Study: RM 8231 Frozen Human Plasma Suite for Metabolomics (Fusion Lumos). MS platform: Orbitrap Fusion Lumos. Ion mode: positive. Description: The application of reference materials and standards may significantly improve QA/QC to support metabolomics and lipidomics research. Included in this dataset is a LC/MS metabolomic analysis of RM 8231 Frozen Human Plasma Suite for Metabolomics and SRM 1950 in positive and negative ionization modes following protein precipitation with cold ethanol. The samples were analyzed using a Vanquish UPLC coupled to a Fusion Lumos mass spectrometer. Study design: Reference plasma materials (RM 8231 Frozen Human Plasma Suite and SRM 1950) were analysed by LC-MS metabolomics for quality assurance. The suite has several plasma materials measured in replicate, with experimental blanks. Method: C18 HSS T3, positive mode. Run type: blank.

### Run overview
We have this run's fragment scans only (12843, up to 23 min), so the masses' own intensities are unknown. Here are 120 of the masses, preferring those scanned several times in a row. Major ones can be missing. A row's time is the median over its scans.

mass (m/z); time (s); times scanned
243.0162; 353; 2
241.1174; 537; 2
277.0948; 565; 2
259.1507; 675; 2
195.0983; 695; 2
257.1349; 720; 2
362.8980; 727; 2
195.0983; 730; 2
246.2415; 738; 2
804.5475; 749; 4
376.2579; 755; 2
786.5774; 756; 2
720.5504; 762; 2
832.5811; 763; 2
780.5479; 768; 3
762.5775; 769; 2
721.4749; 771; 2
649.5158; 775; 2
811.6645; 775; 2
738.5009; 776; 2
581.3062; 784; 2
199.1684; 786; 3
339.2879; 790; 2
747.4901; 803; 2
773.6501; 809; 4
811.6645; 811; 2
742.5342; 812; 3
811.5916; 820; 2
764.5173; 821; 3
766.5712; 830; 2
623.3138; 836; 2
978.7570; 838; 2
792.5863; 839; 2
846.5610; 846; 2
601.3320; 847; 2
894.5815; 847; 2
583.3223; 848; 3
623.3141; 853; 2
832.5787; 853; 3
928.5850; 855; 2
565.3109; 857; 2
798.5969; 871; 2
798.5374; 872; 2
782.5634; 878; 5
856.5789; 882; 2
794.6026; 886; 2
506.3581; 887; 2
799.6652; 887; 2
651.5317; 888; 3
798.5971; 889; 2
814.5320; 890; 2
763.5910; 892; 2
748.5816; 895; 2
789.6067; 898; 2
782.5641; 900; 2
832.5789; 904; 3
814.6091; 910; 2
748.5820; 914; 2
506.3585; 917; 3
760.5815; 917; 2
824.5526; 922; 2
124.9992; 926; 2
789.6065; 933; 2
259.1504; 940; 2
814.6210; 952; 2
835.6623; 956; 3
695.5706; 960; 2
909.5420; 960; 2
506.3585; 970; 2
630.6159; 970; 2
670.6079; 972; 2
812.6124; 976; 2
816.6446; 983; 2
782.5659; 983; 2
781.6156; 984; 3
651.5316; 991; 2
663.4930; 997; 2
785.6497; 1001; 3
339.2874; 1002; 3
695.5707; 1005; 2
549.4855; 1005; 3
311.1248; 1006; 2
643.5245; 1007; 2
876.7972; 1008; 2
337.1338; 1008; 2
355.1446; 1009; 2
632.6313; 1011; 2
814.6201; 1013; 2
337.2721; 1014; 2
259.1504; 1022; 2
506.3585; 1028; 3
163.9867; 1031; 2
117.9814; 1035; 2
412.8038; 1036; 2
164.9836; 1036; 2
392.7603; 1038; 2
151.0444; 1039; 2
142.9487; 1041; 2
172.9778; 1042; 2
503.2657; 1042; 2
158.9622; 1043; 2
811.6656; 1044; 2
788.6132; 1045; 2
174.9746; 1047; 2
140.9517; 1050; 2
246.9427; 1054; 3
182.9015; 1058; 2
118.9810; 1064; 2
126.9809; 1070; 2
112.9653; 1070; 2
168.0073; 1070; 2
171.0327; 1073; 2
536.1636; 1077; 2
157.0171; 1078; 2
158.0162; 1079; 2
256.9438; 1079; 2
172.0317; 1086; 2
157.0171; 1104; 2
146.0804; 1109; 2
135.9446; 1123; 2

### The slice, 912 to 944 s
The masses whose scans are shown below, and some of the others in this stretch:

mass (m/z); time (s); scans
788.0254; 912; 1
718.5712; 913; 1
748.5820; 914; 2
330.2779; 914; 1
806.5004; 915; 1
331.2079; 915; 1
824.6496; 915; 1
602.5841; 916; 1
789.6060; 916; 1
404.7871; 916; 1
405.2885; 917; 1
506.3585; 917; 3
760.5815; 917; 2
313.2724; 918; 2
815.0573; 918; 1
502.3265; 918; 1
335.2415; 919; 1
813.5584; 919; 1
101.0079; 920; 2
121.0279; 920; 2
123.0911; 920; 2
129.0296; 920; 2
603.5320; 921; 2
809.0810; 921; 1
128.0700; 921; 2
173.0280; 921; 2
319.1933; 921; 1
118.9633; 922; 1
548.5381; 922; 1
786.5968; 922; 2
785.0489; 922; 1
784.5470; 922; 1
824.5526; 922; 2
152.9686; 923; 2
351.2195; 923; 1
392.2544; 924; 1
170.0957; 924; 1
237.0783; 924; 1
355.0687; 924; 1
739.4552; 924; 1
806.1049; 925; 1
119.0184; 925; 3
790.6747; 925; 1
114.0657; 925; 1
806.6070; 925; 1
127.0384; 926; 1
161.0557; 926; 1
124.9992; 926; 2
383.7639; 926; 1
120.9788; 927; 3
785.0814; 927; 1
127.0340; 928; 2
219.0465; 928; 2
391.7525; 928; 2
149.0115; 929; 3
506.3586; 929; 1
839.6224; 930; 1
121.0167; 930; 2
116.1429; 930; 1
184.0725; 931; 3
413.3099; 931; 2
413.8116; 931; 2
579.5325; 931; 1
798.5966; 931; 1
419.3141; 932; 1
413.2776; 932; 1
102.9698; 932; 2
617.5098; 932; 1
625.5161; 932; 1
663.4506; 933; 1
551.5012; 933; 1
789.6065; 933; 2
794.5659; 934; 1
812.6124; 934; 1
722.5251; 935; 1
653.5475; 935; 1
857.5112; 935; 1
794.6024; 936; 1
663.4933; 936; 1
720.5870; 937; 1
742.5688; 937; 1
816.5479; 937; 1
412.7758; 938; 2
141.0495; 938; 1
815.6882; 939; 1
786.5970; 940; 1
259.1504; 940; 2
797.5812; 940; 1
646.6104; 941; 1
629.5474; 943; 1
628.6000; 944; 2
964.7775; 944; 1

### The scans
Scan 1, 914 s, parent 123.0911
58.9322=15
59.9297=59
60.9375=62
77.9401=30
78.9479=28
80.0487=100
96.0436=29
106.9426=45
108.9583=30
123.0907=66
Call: Tentative composition C7H11N2+. The call may need more than this one scan.

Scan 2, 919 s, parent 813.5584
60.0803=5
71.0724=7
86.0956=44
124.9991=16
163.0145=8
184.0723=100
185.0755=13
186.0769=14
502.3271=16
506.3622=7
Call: Fragments with one fitting formula: 86.0956 C5H12N+, 60.0803 C3H10N+.

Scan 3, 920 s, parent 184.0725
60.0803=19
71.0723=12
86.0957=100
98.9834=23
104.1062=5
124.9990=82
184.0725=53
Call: The ion is C5H15NO4P+. May be an in-source fragment. (p = 1.00).
Fragment ions: m/z 184.0725 C5H15NO4P+ precursor | m/z 124.9990 C2H6O4P+ (C3H9N lost) | m/z 104.1062 C5H14NO+ (HPO3 lost) | m/z 98.9834 H4O4P+ (C5H11N lost) | m/z 86.0957 C5H12N+ (H3PO4 lost) | m/z 60.0803 C3H10N+

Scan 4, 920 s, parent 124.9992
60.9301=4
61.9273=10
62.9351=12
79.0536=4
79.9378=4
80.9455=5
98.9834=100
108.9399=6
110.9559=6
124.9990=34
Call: The ion is C2H6O4P+. May be an in-source fragment. (p = 0.96).
Fragment ions: m/z 124.9990 C2H6O4P+ precursor | m/z 98.9834 H4O4P+ (C2H2 lost)

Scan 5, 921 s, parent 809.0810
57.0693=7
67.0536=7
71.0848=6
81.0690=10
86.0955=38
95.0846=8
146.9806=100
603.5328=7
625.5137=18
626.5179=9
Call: Fragments with one fitting formula: 95.0846 C7H11+, 86.0955 C5H12N+, 81.0690 C6H9+, 71.0848 C5H11+, 67.0536 C5H7+, 57.0693 C4H9+.

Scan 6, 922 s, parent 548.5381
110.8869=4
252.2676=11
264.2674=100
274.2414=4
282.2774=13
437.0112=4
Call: Level 3: Cer 18:1;O2/18:0 | C36H71NO3 | [M+H-H2O]+.
Fragment ions: m/z 282.2774 C18H36NO+ | m/z 264.2674 C18H34N+ | m/z 252.2676 C17H34N+

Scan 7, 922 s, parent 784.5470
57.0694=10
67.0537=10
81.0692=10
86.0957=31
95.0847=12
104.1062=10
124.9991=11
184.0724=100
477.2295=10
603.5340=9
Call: Tentative composition C43H79NO9P+.
Fragment ions: m/z 184.0724 C5H15NO4P+ | m/z 124.9991 C2H6O4P+ | m/z 104.1062 C5H14NO+ | m/z 95.0847 C7H11+ | m/z 86.0957 C5H12N+ | m/z 81.0692 C6H9+ | m/z 67.0537 C5H7+ | m/z 57.0694 C4H9+

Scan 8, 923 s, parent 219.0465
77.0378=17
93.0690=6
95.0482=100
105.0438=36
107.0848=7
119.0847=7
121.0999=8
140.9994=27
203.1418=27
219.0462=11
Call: Best structure, with high confidence: Diphenylsulfone, O=S(=O)(c1ccccc1)c1ccccc1 (C12H10O2S, [M+H]+). (p = 0.94). Class: Benzene and substituted derivatives.
Structure candidates for C12H10O2S [M+H]+, most likely first: Diphenylsulfone, O=S(=O)(c1ccccc1)c1ccccc1 (0.94) | other (0.06)
Fragment ions: m/z 219.0462 C12H11O2S+ precursor | m/z 140.9994 C6H5O2S+ (C6H6 lost) | m/z 119.0847 C9H11+ (C3O2S lost) | m/z 95.0482 C6H7O+ | m/z 77.0378 C6H5+ phenyl

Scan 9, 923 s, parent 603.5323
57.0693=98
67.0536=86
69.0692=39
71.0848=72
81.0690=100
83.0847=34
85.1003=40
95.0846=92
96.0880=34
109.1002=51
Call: The ion is C39H71O4+. (p = 0.93).
Fragment ions: m/z 109.1002 C8H13+ | m/z 95.0846 C7H11+ | m/z 85.1003 C6H13+ | m/z 83.0847 C6H11+ | m/z 81.0690 C6H9+ | m/z 71.0848 C5H11+ | m/z 69.0692 C5H9+ | m/z 67.0536 C5H7+ | m/z 57.0693 C4H9+

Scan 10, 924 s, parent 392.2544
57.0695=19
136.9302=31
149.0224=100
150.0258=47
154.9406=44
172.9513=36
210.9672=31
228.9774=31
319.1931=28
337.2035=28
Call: Fragments with one fitting formula: 57.0695 C4H9+.

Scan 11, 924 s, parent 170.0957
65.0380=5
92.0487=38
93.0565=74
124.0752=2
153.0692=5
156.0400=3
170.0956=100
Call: The ion is C12H12N+. (p = 1.00).
Fragment ions: m/z 170.0956 C12H12N+ precursor | m/z 153.0692 C12H9+ (NH3 lost) | m/z 93.0565 C6H7N+• | m/z 92.0487 C6H6N+ (C6H6 lost) | m/z 65.0380 C5H5+

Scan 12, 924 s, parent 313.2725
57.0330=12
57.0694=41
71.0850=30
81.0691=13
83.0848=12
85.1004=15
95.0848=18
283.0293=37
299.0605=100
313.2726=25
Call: Fragments with one fitting formula: 95.0848 C7H11+, 85.1004 C6H13+, 83.0848 C6H11+, 81.0691 C6H9+, 71.0850 C5H11+, 57.0694 C4H9+, 57.0330 C3H5O+.

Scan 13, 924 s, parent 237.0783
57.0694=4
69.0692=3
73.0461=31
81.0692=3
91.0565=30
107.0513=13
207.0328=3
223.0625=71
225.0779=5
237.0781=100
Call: Likely siloxane background ion. (p = 0.95)

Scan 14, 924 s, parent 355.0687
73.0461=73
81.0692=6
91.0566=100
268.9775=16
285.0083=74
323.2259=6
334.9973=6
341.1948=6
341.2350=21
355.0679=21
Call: Likely metal adduct ion. (p = 0.97)

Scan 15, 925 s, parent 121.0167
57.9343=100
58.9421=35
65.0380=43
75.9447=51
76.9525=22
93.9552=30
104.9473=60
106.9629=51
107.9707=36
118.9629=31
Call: Likely inorganic or metal-containing ion. (p = 0.80)

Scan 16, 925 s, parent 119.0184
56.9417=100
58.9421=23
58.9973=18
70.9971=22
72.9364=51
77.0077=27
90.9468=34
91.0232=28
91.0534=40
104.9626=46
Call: Likely inorganic or metal-containing ion. A better scan would help confirm this. (p = 0.78)

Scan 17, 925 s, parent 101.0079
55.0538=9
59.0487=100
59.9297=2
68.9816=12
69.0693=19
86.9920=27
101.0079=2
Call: Reads as magnesium adduct ion (MgC2H5O3+). A better scan would help confirm this. (p = 0.95)

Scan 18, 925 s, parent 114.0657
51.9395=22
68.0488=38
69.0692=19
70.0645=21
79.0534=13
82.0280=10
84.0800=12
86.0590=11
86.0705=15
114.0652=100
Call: C4H8N3O+; most likely C4H7N3O as [M+H]+. No structure assigned.

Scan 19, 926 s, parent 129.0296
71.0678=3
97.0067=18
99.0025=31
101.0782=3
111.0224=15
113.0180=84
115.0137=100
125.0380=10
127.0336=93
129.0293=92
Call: Reads as magnesium adduct ion (MgC6H5N2+). (p = 0.94)

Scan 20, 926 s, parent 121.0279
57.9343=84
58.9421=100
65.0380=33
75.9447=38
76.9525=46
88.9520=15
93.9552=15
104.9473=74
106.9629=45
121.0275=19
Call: Tentative composition C7H5O2+. Some main peaks are unassigned, so the spectrum may be mixed.

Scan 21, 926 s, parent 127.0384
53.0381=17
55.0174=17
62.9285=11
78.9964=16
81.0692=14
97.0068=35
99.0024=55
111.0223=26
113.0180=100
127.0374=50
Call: Tentative composition C6H7O3+. Some main peaks are unassigned, so the spectrum may be mixed.

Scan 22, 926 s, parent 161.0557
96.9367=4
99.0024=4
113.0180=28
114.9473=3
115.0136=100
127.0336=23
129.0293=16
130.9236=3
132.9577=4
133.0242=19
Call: Losses from the precursor: C2H4 to 133.0242, CH4O to 129.0293, C2H6O to 115.0136.

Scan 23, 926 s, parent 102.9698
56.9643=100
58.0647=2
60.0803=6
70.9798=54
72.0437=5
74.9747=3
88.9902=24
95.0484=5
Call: Reads as calcium adduct ion (CaCH3O3+). (p = 0.91)

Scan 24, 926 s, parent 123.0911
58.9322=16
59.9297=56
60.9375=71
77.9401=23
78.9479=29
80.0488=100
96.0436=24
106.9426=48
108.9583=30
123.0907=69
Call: Tentative composition C7H11N2+. The call may need more than this one scan.

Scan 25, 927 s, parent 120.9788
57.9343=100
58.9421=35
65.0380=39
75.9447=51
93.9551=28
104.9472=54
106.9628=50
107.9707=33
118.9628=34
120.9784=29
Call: Likely inorganic or metal-containing ion. (p = 0.80)

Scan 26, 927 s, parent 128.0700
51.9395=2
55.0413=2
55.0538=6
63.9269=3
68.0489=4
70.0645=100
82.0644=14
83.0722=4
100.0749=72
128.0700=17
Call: The ion is C6H10NO2+. (p = 0.99).
Structure candidates for C6H9NO2 [M+H]+, most likely first: 5,6,7,7a-tetrahydro-3H-pyrrolo[1,2-c][1,3]oxazol-1-one, O=C1OCN2CCCC12 (0.21) | other (0.79)
Fragment ions: m/z 128.0700 C6H10NO2+ precursor | m/z 100.0749 C5H10NO+ (CO lost) | m/z 82.0644 C5H8N+ (CH2O2 lost) | m/z 70.0645 C4H8N+ (C2H2O2 lost) | m/z 55.0538 C4H7+ (C2H3NO2 lost)

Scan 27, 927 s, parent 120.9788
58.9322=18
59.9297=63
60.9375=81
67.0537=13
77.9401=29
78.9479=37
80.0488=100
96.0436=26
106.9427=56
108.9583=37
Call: Likely inorganic or metal-containing ion. A better scan would help confirm this. (p = 0.78)

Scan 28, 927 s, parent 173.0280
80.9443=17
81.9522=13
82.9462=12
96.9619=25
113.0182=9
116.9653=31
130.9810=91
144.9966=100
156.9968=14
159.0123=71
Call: Likely inorganic or metal-containing ion. A better scan would help confirm this. (p = 0.78)

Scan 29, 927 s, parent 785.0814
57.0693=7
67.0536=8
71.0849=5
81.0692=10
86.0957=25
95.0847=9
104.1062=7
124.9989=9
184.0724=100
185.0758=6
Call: Fragments with one fitting formula: 104.1062 C5H14NO+, 95.0847 C7H11+, 86.0957 C5H12N+, 81.0692 C6H9+, 71.0849 C5H11+, 67.0536 C5H7+, 57.0693 C4H9+.

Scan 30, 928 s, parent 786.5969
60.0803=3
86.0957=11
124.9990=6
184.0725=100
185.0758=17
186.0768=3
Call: Fragments are those of a phosphatidylcholine. Mass fits PC 36:2, C44H84NO8P, as [M+H]+.
Fragment ions: m/z 184.0725 C5H15NO4P+ | m/z 124.9990 C2H6O4P+ | m/z 86.0957 C5H12N+

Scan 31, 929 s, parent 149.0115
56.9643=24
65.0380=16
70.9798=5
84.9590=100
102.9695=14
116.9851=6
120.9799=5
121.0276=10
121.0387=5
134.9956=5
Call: Reads as calcium adduct ion (CaC3H9O4+). A better scan would help confirm this. (p = 0.94)

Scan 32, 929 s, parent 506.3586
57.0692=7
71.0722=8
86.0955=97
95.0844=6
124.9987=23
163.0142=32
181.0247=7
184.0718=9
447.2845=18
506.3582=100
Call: The ion is C26H53NO6P+. (p = 1.00).
Fragment ions: m/z 506.3582 C26H53NO6P+ precursor | m/z 447.2845 C23H44O6P+ (C3H9N lost) | m/z 184.0718 C5H15NO4P+ | m/z 181.0247 C5H10O5P+ | m/z 163.0142 C5H8O4P+ | m/z 124.9987 C2H6O4P+ | m/z 95.0844 C7H11+ | m/z 86.0955 C5H12N+ | m/z 57.0692 C4H9+

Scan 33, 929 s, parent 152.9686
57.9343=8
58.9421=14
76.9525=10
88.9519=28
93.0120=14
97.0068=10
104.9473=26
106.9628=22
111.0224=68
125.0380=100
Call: Losses from the precursor: CH2O2 to 106.9628, CH2O2 + H2O to 88.9519.

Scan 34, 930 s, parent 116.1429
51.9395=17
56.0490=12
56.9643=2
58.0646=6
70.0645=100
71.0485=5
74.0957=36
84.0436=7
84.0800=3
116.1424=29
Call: Tentative composition C7H18N+. Some main peaks are unassigned, so the spectrum may be mixed.

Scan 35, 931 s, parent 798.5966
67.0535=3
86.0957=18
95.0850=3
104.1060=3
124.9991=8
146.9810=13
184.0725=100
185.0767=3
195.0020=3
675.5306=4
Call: Tentative composition C45H85NO8P+.
Fragment ions: m/z 184.0725 C5H15NO4P+ | m/z 124.9991 C2H6O4P+ | m/z 86.0957 C5H12N+

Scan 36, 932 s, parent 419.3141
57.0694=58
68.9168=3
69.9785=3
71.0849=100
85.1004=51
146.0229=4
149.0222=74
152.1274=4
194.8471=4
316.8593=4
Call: Ranked ion formulas (unconfirmed): C26H43O4+ 0.80. If right, neutral C26H42O4, [M+H]+. Under C26H43O4+: assigned ions: 149.0222 C8H5O3+, 85.1004 C6H13+, 71.0849 C5H11+, 57.0694 C4H9+. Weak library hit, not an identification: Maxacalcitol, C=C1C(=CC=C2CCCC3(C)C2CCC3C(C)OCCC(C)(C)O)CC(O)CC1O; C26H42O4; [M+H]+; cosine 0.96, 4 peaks.

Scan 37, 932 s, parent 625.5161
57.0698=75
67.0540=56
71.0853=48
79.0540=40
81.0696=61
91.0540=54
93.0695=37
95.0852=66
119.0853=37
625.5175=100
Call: C41H69O4+; most likely C41H70O5 as [M+H-H2O]+. No structure assigned. (p = 0.90).
Fragment ions: m/z 625.5175 C41H69O4+ precursor | m/z 119.0853 C9H11+ | m/z 95.0852 C7H11+ | m/z 93.0695 C7H9+ | m/z 91.0540 C7H7+ | m/z 81.0696 C6H9+ | m/z 79.0540 C6H7+ | m/z 71.0853 C5H11+ | m/z 67.0540 C5H7+ | m/z 57.0698 C4H9+

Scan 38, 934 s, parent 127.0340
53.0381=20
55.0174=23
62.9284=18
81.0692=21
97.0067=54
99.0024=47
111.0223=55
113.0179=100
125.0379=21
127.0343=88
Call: Losses from the precursor: C2H4 to 99.0024.

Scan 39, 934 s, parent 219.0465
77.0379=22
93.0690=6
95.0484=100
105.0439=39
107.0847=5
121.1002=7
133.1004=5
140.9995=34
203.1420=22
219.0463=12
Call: Best structure, with high confidence: Diphenylsulfone, O=S(=O)(c1ccccc1)c1ccccc1 (C12H10O2S, [M+H]+). (p = 0.94).
Structure candidates for C12H10O2S [M+H]+, most likely first: Diphenylsulfone, O=S(=O)(c1ccccc1)c1ccccc1 (0.94) | other (0.06)
Fragment ions: m/z 219.0463 C12H11O2S+ precursor | m/z 140.9995 C6H5O2S+ (C6H6 lost) | m/z 95.0484 C6H7O+ | m/z 77.0379 C6H5+ phenyl

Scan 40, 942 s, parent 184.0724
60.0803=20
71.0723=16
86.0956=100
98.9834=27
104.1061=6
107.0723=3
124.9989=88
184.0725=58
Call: The ion is C5H15NO4P+. (p = 1.00).
Fragment ions: m/z 184.0725 C5H15NO4P+ precursor | m/z 124.9989 C2H6O4P+ (C3H9N lost) | m/z 104.1061 C5H14NO+ (HPO3 lost) | m/z 98.9834 H4O4P+ (C5H11N lost) | m/z 86.0956 C5H12N+ (H3PO4 lost) | m/z 60.0803 C3H10N+

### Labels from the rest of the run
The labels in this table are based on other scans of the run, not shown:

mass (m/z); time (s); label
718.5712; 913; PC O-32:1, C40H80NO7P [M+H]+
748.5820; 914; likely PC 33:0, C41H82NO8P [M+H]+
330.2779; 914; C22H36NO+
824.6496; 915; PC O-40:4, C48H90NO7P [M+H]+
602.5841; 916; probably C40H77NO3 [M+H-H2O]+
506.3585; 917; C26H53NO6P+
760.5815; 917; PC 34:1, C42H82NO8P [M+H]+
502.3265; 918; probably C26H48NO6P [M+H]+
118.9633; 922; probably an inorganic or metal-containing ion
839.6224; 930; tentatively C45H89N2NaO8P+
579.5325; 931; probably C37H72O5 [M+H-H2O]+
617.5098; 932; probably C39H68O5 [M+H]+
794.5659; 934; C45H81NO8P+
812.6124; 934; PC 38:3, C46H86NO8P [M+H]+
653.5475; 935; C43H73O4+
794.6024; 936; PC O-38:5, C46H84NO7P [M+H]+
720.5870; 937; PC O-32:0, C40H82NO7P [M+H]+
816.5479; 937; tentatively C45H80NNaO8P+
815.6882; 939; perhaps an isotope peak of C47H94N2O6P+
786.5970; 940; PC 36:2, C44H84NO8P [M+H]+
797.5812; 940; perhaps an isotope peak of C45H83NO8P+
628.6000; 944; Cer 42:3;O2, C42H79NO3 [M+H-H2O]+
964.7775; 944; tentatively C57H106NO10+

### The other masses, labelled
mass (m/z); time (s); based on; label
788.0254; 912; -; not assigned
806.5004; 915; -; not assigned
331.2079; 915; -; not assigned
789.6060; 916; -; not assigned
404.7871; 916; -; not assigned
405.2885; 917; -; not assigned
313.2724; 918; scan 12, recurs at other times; not assigned (perhaps background, or a peak's tail)
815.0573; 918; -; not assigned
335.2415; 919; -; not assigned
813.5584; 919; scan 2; not assigned
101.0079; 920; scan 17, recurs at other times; probably a magnesium adduct ion (perhaps background, or a peak's tail)
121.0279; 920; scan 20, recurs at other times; tentatively C7H5O2+ (the spectrum may be mixed) (perhaps background, or a peak's tail)
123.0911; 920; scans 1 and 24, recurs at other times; tentatively C7H11N2+ (perhaps background, or a peak's tail)
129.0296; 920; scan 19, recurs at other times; probably a magnesium adduct ion (perhaps background, or a peak's tail)
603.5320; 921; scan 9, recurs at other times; C39H71O4+ (perhaps background, or a peak's tail)
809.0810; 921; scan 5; not assigned
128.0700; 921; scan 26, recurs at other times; C6H10NO2+ (perhaps background, or a peak's tail)
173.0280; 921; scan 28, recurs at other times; probably an inorganic or metal-containing ion (perhaps background, or a peak's tail)
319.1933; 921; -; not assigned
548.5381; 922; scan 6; Cer 18:1;O2/18:0, C36H71NO3 [M+H-H2O]+
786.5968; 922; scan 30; PC 36:2, C44H84NO8P [M+H]+
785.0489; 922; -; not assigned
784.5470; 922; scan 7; tentatively C43H79NO9P+
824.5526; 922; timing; probably [M+K]+ of the molecule that gives 786.5968 (PC 36:2)
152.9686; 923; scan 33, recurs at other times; not assigned (perhaps background, or a peak's tail)
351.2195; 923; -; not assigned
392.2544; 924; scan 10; not assigned
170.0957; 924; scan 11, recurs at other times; C12H12N+ (perhaps background, or a peak's tail)
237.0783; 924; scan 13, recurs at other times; probably a siloxane background ion (perhaps background, or a peak's tail)
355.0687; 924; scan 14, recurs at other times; probably a metal adduct ion (perhaps background, or a peak's tail)
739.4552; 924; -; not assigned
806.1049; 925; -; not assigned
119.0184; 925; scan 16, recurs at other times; probably an inorganic or metal-containing ion (perhaps background, or a peak's tail)
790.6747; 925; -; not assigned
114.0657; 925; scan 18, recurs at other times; probably C4H7N3O [M+H]+ (perhaps background, or a peak's tail)
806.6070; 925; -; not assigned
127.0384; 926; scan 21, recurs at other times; tentatively C6H7O3+ (the spectrum may be mixed) (perhaps background, or a peak's tail)
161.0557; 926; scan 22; not assigned
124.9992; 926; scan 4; probably C2H6O4P+
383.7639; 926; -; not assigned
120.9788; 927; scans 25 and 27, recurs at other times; probably an inorganic or metal-containing ion (perhaps background, or a peak's tail)
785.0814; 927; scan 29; not assigned
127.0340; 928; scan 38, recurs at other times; not assigned (perhaps background, or a peak's tail)
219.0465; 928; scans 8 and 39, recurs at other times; Diphenylsulfone, C12H10O2S [M+H]+, usually a lab contaminant (perhaps background, or a peak's tail)
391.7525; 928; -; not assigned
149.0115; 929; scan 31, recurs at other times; probably a calcium adduct ion (perhaps background, or a peak's tail)
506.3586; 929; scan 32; C26H53NO6P+
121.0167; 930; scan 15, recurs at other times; probably an inorganic or metal-containing ion (perhaps background, or a peak's tail)
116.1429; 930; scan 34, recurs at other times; tentatively C7H18N+ (the spectrum may be mixed) (perhaps background, or a peak's tail)
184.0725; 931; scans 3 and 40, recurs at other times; C5H15NO4P+ (perhaps background, or a peak's tail)
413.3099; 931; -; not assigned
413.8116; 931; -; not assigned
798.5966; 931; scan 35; tentatively C45H85NO8P+
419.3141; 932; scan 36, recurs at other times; not assigned (perhaps background, or a peak's tail)
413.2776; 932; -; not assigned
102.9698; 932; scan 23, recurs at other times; probably a calcium adduct ion (perhaps background, or a peak's tail)
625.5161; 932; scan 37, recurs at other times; probably C41H70O5 [M+H-H2O]+ (perhaps background, or a peak's tail)
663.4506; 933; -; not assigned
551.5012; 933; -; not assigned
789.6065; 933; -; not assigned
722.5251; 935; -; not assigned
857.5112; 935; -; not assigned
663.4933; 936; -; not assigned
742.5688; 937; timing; probably [M+Na]+ of the molecule that gives 720.5870 (PC O-32:0)
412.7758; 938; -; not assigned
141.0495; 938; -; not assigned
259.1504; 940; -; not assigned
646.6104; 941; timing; probably [M+H]+ of the molecule that gives 628.6000 (Cer 42:3;O2)
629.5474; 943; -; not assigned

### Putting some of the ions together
- At 922 s, 2 masses probably come from one molecule, PC 36:2 (C44H84NO8P): 786.5968 [M+H]+ and 824.5526 [M+K]+.
- At 937 s, 2 masses probably come from one molecule, PC O-32:0 (C40H82NO7P): 720.5870 [M+H]+ and 742.5688 [M+Na]+.
- At 944 s, 2 masses probably come from one molecule, Cer 42:3;O2 (C42H79NO3): 628.6000 [M+H-H2O]+ and 646.6104 [M+H]+.